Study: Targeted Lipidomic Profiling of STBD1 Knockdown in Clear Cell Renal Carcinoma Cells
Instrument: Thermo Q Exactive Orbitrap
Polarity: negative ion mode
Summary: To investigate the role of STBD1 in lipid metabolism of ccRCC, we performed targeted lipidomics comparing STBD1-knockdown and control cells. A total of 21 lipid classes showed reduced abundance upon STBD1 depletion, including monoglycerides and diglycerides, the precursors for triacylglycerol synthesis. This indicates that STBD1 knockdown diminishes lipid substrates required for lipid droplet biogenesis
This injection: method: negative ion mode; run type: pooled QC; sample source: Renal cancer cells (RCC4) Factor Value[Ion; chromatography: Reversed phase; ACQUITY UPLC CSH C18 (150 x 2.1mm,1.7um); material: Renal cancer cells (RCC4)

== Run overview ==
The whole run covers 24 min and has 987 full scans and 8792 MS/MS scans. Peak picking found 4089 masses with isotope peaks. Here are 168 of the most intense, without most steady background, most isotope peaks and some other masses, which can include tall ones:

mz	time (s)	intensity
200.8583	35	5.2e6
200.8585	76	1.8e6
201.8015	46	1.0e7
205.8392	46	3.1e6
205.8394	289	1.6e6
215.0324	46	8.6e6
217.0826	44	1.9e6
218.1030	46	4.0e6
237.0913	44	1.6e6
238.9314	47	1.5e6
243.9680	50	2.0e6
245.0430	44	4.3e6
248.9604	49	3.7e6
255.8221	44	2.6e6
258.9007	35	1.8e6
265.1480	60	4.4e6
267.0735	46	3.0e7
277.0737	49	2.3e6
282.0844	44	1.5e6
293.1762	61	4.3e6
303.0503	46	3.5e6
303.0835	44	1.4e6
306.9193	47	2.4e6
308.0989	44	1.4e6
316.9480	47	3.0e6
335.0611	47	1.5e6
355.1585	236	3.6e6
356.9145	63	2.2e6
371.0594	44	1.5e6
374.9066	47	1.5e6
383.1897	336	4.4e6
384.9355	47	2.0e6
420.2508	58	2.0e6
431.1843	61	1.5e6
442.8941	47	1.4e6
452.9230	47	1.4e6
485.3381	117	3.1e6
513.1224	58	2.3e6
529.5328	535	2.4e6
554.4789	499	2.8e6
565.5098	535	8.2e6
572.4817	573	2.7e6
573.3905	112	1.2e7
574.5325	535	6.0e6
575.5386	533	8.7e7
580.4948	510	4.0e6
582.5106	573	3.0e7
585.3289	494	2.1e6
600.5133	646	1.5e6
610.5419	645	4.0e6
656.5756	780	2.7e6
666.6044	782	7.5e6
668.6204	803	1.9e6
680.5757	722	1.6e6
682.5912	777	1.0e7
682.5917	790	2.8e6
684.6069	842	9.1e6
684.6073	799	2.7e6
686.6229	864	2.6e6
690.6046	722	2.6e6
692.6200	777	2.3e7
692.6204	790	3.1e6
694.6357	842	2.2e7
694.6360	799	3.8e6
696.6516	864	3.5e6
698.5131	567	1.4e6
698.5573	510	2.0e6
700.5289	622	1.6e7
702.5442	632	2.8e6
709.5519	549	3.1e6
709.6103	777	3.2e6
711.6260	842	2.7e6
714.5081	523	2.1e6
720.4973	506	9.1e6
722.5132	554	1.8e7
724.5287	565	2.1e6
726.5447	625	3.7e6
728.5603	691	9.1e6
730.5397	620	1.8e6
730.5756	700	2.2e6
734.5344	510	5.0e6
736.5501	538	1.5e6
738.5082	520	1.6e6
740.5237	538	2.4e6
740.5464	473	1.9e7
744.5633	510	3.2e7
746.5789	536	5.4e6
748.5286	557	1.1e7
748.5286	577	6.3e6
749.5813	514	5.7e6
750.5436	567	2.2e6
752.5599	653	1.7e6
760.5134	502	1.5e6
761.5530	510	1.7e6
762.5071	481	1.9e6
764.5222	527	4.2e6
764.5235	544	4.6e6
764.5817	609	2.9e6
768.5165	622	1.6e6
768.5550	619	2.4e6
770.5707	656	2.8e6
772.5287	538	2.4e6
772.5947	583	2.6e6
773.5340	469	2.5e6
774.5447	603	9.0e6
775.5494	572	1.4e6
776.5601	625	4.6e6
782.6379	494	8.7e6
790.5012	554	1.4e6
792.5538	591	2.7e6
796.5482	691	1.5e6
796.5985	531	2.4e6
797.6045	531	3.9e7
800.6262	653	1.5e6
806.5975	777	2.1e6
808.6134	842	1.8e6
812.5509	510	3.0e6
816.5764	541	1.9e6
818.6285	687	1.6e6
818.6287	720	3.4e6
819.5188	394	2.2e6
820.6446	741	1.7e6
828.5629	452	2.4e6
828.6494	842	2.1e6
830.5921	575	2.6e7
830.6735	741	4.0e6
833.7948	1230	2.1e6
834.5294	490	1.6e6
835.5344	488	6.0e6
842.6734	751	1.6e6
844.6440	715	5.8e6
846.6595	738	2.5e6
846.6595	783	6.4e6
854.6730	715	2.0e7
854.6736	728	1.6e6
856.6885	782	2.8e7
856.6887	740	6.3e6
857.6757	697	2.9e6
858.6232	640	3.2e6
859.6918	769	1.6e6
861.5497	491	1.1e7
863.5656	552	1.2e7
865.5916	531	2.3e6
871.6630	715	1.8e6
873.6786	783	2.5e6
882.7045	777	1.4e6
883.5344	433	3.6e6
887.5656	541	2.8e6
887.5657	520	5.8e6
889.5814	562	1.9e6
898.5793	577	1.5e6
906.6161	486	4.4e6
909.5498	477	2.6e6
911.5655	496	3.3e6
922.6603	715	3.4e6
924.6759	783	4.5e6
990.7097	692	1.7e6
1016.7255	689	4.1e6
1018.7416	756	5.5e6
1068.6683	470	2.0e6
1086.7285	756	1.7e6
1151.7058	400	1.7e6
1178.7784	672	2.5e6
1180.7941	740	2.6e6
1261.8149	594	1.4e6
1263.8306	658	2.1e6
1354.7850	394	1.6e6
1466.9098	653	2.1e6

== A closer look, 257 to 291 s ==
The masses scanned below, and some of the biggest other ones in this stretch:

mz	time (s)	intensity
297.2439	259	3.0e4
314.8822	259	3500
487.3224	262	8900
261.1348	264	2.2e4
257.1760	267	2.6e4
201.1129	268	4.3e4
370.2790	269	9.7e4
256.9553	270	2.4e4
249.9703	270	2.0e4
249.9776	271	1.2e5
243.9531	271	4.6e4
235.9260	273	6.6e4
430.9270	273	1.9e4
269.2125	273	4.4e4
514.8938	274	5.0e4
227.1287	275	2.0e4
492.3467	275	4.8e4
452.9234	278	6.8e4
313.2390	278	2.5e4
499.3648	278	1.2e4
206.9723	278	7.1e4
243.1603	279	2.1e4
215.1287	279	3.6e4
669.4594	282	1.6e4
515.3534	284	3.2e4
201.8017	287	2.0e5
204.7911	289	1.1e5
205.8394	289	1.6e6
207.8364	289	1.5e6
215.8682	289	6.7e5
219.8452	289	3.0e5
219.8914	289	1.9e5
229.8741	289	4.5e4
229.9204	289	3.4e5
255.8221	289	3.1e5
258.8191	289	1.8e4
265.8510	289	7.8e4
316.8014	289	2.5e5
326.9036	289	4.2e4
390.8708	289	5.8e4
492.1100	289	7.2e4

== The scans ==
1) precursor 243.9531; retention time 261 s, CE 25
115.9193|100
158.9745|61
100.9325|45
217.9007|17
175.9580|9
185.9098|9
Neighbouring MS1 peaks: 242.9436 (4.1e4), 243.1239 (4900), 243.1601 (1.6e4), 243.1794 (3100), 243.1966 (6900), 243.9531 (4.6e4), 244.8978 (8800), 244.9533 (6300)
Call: Likely inorganic or metal-containing ion. Confidence 0.80.

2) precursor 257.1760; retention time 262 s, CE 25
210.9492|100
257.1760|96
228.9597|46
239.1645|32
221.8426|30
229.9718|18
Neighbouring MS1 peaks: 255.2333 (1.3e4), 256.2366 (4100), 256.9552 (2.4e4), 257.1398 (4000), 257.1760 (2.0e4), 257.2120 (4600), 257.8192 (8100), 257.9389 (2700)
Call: Best ion formula, uncertain: C14H25O4-. The spectrum may be mixed.

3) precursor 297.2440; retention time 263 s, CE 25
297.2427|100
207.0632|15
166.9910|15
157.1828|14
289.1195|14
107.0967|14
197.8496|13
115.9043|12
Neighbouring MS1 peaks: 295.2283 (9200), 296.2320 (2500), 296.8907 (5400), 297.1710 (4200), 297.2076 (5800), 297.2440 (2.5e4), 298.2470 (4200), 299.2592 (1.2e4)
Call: Best ion formula, uncertain: C18H33O3-. This scan alone may not settle the call.

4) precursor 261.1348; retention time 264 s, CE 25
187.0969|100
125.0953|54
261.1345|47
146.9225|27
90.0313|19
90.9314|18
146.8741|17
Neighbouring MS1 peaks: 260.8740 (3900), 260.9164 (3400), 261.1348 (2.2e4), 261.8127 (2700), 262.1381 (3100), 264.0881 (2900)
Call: Best ion formula, uncertain: C12H21O6-. Confidence 0.89.
Fragment ions: 187.0969: C9H15O4- (loss of C3H6O2); 261.1345: C12H21O6- (precursor)

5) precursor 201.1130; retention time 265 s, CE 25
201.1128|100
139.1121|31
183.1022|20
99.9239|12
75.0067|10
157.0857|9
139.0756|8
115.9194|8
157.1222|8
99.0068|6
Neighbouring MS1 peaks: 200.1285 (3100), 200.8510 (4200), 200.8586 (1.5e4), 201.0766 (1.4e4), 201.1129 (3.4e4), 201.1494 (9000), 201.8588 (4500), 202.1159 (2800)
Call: Best ion formula, uncertain: C10H17O4-. This scan alone may not settle the call. Confidence 0.90. The spectrum may be mixed.
Fragment ions: 139.0756: C8H11O2- (loss of C2H6O2); 139.1121: C9H15O- (loss of CH2O3); 183.1022: C10H15O3- (loss of H2O); 201.1128: C10H17O4- (precursor)

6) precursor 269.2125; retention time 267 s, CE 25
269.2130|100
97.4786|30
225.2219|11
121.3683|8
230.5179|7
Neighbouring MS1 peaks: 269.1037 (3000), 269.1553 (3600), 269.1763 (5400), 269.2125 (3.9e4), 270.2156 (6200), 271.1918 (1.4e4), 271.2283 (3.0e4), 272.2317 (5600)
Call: Best ion formula, uncertain: C16H29O3-. This scan alone may not settle the call.

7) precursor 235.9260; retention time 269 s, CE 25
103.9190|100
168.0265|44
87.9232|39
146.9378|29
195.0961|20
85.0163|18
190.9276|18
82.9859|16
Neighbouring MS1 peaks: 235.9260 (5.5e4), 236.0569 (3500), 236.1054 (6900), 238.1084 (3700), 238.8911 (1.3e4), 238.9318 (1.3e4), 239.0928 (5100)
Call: Likely inorganic or metal-containing ion. Confidence 0.80.

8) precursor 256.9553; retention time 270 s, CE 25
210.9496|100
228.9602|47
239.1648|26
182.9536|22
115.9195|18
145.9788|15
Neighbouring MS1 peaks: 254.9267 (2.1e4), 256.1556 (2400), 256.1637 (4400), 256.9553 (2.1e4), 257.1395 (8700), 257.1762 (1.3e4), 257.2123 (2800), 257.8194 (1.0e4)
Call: Likely inorganic or metal-containing ion. Confidence 0.80. The spectrum may be mixed.

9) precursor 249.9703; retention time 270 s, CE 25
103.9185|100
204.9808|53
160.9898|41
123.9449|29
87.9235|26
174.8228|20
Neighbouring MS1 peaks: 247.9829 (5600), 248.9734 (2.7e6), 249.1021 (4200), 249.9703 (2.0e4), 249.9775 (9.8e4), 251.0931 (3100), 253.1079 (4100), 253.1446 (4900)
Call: Likely inorganic or metal-containing ion. Confidence 0.80. The spectrum may be mixed.

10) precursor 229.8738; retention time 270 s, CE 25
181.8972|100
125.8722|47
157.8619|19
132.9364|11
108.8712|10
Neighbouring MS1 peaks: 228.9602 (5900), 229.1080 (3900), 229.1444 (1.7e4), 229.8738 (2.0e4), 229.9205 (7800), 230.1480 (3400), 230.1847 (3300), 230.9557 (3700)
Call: Likely inorganic or metal-containing ion. Confidence 0.80.

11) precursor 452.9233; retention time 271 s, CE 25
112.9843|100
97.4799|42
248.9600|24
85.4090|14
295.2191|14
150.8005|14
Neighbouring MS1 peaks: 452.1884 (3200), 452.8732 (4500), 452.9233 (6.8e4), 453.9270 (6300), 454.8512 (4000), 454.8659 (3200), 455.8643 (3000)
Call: Likely inorganic or metal-containing ion. This scan alone may not settle the call. Confidence 0.78.

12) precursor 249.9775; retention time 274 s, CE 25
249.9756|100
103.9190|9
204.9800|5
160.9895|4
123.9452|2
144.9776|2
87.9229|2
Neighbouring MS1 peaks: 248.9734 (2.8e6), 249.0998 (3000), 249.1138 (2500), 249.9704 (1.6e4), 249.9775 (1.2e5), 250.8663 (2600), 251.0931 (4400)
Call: Likely inorganic or metal-containing ion. Confidence 0.80.

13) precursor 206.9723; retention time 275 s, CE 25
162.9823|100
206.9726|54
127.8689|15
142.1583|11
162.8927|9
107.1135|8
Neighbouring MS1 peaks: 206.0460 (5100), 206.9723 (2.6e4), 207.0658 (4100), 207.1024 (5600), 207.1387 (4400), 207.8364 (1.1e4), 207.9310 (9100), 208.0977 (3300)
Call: Likely inorganic or metal-containing ion. Confidence 0.65.

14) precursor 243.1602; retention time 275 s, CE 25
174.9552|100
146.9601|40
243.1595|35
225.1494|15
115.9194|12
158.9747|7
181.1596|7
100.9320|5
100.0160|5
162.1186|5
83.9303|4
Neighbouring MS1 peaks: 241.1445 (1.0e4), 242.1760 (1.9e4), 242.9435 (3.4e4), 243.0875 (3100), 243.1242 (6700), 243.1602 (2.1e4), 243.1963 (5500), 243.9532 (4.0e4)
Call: Best ion formula, uncertain: C13H23O4-. Some main peaks are unassigned, so the spectrum may be mixed. The spectrum may be mixed.

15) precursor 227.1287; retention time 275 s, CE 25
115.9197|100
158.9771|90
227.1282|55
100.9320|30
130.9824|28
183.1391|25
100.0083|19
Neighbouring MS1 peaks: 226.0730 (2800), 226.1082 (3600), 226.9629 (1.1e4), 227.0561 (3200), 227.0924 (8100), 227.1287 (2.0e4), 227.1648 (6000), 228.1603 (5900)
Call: Likely inorganic or metal-containing ion. Confidence 0.80. The spectrum may be mixed.

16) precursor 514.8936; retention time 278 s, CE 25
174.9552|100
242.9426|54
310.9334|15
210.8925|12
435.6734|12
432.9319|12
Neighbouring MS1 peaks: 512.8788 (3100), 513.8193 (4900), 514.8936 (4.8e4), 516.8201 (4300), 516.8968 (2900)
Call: Likely inorganic or metal-containing ion. Confidence 0.80.

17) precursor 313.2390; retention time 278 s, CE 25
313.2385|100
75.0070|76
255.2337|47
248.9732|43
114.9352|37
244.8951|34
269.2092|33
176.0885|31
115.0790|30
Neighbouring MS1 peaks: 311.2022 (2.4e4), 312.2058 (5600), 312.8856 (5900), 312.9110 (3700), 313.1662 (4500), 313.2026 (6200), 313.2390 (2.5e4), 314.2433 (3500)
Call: Best ion formula, uncertain: C18H33O4-. This scan alone may not settle the call. Some main peaks are unassigned, so the spectrum may be mixed.

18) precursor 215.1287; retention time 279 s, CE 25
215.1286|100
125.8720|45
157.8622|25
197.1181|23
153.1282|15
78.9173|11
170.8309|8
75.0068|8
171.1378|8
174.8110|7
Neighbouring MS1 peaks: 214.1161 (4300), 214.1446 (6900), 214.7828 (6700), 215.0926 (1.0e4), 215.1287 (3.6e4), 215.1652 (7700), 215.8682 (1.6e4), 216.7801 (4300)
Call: Likely formula C11H20O4 ([M-H]-, ion C11H19O4-).

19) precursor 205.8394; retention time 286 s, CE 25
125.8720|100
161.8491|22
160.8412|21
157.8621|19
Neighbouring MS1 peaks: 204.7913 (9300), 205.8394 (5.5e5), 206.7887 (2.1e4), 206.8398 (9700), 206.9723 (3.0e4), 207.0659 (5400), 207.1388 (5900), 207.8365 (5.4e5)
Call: Likely inorganic or metal-containing ion. Confidence 0.80.

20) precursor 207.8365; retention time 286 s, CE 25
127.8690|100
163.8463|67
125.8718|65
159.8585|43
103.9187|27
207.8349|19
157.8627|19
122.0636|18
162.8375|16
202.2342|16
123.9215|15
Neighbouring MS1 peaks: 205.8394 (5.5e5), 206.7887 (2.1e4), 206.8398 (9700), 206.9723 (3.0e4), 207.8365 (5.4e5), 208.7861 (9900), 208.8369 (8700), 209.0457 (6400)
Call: Likely inorganic or metal-containing ion. Confidence 0.80.

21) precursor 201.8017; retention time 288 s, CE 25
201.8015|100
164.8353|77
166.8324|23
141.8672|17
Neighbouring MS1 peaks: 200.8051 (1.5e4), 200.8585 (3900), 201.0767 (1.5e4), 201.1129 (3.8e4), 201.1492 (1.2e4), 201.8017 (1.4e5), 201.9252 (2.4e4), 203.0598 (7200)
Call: Likely inorganic or metal-containing ion. Confidence 0.80.

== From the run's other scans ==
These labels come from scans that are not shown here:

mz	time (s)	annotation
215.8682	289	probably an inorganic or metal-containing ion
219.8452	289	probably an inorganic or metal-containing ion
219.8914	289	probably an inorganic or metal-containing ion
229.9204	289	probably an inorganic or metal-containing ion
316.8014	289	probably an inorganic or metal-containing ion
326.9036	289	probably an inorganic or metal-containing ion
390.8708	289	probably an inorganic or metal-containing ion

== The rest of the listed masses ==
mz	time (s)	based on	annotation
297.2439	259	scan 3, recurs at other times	tentatively C18H33O3- (perhaps background, or a peak's tail)
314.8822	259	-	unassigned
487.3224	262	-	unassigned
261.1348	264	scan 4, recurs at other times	tentatively C12H21O6- (perhaps background, or a peak's tail)
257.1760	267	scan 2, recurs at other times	tentatively C14H25O4- (the spectrum may be mixed) (perhaps background, or a peak's tail)
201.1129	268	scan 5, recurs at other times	tentatively C10H17O4- (the spectrum may be mixed) (perhaps background, or a peak's tail)
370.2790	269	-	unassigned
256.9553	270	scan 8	probably an inorganic or metal-containing ion
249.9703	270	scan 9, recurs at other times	probably an inorganic or metal-containing ion (perhaps background, or a peak's tail)
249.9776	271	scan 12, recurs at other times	probably an inorganic or metal-containing ion (perhaps background, or a peak's tail)
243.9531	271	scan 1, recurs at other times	probably an inorganic or metal-containing ion (perhaps background, or a peak's tail)
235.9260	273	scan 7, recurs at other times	probably an inorganic or metal-containing ion (perhaps background, or a peak's tail)
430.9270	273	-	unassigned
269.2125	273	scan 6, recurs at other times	tentatively C16H29O3- (perhaps background, or a peak's tail)
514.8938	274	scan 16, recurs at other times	probably an inorganic or metal-containing ion (perhaps background, or a peak's tail)
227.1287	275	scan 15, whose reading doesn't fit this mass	unassigned
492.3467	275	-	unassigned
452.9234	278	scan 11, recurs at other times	probably an inorganic or metal-containing ion (perhaps background, or a peak's tail)
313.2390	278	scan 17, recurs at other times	tentatively C18H33O4- (the spectrum may be mixed) (perhaps background, or a peak's tail)
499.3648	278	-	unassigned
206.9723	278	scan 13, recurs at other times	probably an inorganic or metal-containing ion (perhaps background, or a peak's tail)
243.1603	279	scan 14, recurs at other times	tentatively C13H23O4- (the spectrum may be mixed) (perhaps background, or a peak's tail)
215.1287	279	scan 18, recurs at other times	probably C11H20O4 [M-H]- (perhaps background, or a peak's tail)
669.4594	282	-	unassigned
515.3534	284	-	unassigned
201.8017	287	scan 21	probably an inorganic or metal-containing ion
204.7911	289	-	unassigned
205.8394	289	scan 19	probably an inorganic or metal-containing ion
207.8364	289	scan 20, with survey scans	probably an isotope peak of 205.8394
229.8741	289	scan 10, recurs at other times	probably an inorganic or metal-containing ion (perhaps background, or a peak's tail)
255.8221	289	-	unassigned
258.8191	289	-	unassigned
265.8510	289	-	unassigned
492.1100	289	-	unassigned